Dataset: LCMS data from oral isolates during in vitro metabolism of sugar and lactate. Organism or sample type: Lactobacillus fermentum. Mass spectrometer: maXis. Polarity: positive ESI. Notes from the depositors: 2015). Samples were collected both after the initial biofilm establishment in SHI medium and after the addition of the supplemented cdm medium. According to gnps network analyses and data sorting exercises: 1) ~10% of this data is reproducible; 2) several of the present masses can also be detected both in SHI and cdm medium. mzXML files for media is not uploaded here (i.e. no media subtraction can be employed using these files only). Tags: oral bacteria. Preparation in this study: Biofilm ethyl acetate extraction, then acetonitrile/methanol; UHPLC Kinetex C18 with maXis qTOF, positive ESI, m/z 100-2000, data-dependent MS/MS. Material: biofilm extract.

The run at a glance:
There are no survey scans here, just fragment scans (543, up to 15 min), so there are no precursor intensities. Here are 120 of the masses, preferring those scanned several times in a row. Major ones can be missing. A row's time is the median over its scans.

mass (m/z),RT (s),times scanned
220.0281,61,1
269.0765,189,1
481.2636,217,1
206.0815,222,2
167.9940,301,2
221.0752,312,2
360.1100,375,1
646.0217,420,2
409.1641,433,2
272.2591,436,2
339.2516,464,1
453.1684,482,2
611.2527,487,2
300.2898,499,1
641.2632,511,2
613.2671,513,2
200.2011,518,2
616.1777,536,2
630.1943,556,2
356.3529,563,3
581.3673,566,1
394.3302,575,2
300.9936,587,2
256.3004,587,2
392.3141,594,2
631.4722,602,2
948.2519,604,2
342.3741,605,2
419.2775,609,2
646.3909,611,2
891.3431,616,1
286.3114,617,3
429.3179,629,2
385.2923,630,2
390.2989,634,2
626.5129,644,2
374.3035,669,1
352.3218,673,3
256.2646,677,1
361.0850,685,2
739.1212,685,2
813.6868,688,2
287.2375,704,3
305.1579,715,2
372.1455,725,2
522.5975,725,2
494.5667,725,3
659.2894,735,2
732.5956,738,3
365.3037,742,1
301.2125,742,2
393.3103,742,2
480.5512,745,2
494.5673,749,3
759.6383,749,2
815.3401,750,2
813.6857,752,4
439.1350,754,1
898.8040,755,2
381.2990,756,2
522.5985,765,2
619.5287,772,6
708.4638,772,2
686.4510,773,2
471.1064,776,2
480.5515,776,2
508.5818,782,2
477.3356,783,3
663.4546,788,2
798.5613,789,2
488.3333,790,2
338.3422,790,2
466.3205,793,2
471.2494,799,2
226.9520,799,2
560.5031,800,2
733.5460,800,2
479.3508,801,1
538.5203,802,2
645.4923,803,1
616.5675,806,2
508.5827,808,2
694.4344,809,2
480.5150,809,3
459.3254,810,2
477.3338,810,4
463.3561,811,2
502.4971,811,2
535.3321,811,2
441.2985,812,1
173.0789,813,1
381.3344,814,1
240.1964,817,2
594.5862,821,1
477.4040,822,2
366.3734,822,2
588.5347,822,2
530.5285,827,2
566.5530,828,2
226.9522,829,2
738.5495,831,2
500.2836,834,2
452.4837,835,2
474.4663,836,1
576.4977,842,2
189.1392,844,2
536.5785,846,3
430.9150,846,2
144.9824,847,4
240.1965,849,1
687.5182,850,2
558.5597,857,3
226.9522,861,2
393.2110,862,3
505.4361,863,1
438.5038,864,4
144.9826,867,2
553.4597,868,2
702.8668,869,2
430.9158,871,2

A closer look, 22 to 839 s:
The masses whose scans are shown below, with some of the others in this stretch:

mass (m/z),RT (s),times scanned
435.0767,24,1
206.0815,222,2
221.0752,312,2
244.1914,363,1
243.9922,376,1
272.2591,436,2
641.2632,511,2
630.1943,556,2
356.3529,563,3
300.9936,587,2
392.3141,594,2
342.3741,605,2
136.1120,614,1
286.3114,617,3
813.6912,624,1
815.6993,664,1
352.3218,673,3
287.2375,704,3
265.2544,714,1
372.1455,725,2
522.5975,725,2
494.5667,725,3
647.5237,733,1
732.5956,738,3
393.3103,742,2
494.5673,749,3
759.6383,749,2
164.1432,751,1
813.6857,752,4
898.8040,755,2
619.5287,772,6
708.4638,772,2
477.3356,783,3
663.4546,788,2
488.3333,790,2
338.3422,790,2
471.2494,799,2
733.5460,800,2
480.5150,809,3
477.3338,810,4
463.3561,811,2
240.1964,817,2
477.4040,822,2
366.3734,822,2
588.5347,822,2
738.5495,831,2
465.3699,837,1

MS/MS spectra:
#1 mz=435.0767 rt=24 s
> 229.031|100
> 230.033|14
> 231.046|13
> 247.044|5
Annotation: The ion is C14H20NaO14+. (p = 0.92).
Peak assignments: 229.031: C7H10NaO7+; 231.046: C7H12NaO7+

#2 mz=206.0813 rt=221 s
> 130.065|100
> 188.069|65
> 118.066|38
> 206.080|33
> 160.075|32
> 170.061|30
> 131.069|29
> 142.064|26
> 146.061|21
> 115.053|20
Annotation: Tentative: Indolelactic acid (C11H11NO3, [M+H]+), O=C(O)C(O)Cc1c[nH]c2ccccc12, or a close isomer. (Organoheterocyclic compounds > Indoles and derivatives).
Peak assignments: 115.053: C9H7+ loss of C2H5NO3; 118.066: C8H8N+ loss of C3H4O3; 130.065: C9H8N+ loss of C2H4O3; 142.064: C10H8N+ loss of CH2O2 + H2O; 146.061: C9H8NO+ loss of C2H4O2; 160.075: C10H10NO+ loss of CH2O2; 170.061: C11H8NO+ loss of 2 H2O; 188.069: C11H10NO2+ loss of H2O; 206.080: precursor

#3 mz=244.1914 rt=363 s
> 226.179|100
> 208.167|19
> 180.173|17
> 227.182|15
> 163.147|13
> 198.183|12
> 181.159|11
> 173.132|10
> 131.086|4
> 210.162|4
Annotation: Ion C13H26NO3+, likely [M+H]+ of C13H25NO3; structure open. (p = 0.93). Class: Fatty Acyls.
Peak assignments: 131.086: C10H11+; 163.147: C12H19+; 173.132: C13H17+; 180.173: C12H22N+ loss of CH2O2 + H2O; 181.159: C12H21O+ loss of CH5NO2; 198.183: C12H24NO+ loss of CH2O2; 208.167: C13H22NO+ loss of 2 H2O; 226.179: C13H24NO2+ loss of H2O
Possible structures for C13H25NO3 [M+H]+ (probability): 21% 13-amino-13-oxotridecanoic acid, NC(=O)CCCCCCCCCCCC(=O)O (in silico); 79% not listed

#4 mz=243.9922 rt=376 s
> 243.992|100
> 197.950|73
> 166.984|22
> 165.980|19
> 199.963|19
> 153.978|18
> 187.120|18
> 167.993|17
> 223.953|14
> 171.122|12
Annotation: Best ion formula, uncertain: C9H10NOS3+.

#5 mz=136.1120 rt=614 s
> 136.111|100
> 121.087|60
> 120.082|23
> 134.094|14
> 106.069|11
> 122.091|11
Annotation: The ion is C9H14N+. (p = 1.00). Class: Pyridines and derivatives.
Peak assignments: 120.082: C8H10N+ loss of CH4; 136.111: precursor

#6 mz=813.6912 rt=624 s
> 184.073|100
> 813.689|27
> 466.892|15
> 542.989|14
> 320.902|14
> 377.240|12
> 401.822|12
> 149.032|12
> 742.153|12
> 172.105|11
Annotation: Lipid: SM 42:2;O2 (C47H93N2O6P, [M+H]+).
Peak assignments: 149.032: C7H5N2O2+; 813.689: precursor

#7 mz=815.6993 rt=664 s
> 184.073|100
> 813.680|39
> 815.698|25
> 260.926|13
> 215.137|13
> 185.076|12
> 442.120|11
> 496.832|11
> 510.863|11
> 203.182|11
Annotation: Level 3: SM 42:1;O2 | C47H95N2O6P | [M+H]+.
Peak assignments: 215.137: C10H19N2O3+; 815.698: precursor

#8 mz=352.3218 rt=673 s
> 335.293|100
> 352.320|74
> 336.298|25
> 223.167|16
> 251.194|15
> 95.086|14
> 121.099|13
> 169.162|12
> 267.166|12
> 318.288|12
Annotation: Best ion formula, uncertain: C22H42NO2+. (p = 0.64).
Peak assignments: 95.086: C7H11+; 121.099: C9H13+; 223.167: C14H23O2+; 335.293: C22H39O2+ loss of NH3; 352.320: precursor

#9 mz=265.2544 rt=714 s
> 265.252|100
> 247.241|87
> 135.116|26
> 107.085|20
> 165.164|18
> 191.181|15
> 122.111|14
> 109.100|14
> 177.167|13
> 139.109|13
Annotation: The ion is C18H33O+. (p = 1.00).
Peak assignments: 107.085: C8H11+; 109.100: C8H13+; 135.116: C10H15+; 165.164: C12H21+; 191.181: C14H23+ loss of C4H10O; 247.241: C18H31+ loss of H2O; 265.252: precursor

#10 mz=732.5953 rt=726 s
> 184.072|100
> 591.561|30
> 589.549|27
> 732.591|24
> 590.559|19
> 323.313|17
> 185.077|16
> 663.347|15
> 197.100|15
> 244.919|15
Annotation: ether phosphatidylcholine; PC O-33:1; C41H82NO7P; [M+H]+. Sum composition; the individual chains are not resolved.
Peak assignments: 184.072: C5H15NO4P+; 590.559: C35H77NO3P+

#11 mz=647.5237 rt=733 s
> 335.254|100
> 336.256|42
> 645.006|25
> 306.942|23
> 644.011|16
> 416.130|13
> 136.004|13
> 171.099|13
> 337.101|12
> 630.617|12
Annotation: Best ion formula, uncertain: C38H72NaO6+. Another ion of the same compound would help confirm this. Some main peaks are unassigned, so the spectrum may be mixed.

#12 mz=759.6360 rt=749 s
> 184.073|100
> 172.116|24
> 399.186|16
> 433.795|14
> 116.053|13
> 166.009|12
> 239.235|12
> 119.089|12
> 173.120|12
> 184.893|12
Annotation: Tentatively the lipid SM 38:1;O2 (C43H87N2O6P, [M+H]+).

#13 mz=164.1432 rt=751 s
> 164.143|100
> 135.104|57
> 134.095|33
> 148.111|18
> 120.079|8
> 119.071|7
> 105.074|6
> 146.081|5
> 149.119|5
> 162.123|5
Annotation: Ion C11H18N+, likely [M+H]+ of C11H17N; structure open. (p = 0.95).
Peak assignments: 134.095: C9H12N+ loss of C2H6; 148.111: C10H14N+ loss of CH4; 164.143: precursor

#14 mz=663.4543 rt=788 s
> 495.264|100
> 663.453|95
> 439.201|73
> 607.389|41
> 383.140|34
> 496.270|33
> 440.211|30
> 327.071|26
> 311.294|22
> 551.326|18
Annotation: The ion is C42H64O4P+. (p = 0.97). Class: Organic phosphoric acids and derivatives.
Peak assignments: 383.140: C22H24O4P+; 439.201: C26H32O4P+; 495.264: C30H40O4P+; 551.326: C34H48O4P+; 607.389: C38H56O4P+ loss of C4H8; 663.453: precursor
Possible structures for C42H63O4P [M+H]+ (probability): 20% Tris(2,4-di-tert-butylphenyl)phosphate, CC(C)(C)c1ccc(OP(=O)(Oc2ccc(C(C)(C)C)cc2C(C)(C)C)Oc2ccc(C(C)(C)C)cc2C(C)(C)C)c(C(C)(C)C)c1; 6% CC(C)(C)c1cc(OP(=O)(Oc2ccc(C(C)(C)C)cc2C(C)(C)C)Oc2ccc(C(C)(C)C)cc2C(C)(C)C)cc(C(C)(C)C)c1; 3% tris(2,6-ditert-butylphenyl) phosphate, CC(C)(C)c1cccc(C(C)(C)C)c1OP(=O)(Oc1c(C(C)(C)C)cccc1C(C)(C)C)Oc1c(C(C)(C)C)cccc1C(C)(C)C; 71% not listed

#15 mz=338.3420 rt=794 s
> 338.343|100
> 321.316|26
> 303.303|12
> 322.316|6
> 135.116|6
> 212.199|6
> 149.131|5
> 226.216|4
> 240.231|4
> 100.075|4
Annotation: C22H43NO, [M+H]+: FA 22:1 amide or an isomer (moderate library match). Belongs to fatty acid amide.
Peak assignments: 135.116: C10H15+; 149.131: C11H17+; 212.199: C13H26NO+; 226.216: C14H28NO+; 240.231: C15H30NO+ loss of C7H14; 303.303: C22H39+ loss of H2O + NH3; 321.316: C22H41O+ loss of NH3; 338.343: precursor

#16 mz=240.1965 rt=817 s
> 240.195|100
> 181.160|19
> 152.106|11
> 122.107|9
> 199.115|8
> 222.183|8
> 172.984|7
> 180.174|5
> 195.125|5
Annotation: Best ion formula, uncertain: C14H26NO2+. (p = 0.66).
Peak assignments: 152.106: C9H14NO+ loss of C5H12O; 180.174: C12H22N+ loss of C2H4O2; 181.160: C12H21O+ loss of C2H5NO; 222.183: C14H24NO+ loss of H2O; 240.195: precursor

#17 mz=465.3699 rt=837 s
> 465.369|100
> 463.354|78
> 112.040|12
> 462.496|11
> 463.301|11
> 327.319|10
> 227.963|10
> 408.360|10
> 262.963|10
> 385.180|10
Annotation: By mass alone: 112.040 C5H6NO2+.

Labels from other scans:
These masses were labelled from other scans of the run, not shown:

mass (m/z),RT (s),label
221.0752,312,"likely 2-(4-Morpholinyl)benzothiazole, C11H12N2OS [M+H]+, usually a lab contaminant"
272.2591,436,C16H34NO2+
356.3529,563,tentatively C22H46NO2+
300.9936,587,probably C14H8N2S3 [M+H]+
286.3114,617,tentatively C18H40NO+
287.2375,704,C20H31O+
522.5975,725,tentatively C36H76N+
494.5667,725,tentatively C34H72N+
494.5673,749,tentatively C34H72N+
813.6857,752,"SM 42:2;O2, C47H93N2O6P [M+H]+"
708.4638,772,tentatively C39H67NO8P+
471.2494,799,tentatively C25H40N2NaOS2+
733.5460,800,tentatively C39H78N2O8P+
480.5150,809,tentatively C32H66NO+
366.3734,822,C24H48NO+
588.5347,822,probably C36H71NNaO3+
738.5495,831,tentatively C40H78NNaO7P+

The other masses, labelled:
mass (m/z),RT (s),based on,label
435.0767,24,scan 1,C14H20NaO14+
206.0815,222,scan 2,"tentatively Indolelactic acid or an isomer, C11H11NO3 [M+H]+"
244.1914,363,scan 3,probably C13H25NO3 [M+H]+
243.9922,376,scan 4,tentatively C9H10NOS3+
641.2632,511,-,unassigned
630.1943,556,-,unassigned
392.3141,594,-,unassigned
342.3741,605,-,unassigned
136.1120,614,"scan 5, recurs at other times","C9H14N+ (perhaps background, or a peak's tail)"
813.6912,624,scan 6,"SM 42:2;O2, C47H93N2O6P [M+H]+"
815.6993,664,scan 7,"SM 42:1;O2, C47H95N2O6P [M+H]+"
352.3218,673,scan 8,tentatively C22H42NO2+
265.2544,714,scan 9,C18H33O+
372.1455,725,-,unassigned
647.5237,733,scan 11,tentatively C38H72NaO6+ (the spectrum may be mixed)
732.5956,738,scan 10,"PC O-33:1, C41H82NO7P [M+H]+"
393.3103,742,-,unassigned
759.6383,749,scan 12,"tentatively SM 38:1;O2, C43H87N2O6P [M+H]+"
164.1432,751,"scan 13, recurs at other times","probably C11H17N [M+H]+ (perhaps background, or a peak's tail)"
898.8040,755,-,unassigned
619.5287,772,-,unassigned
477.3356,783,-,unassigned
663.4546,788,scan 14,C42H64O4P+
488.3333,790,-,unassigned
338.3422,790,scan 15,"tentatively FA 22:1 amide or an isomer, C22H43NO [M+H]+, usually a lab contaminant"
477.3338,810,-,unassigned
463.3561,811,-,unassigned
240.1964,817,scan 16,tentatively C14H26NO2+
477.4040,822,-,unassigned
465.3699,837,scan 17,unassigned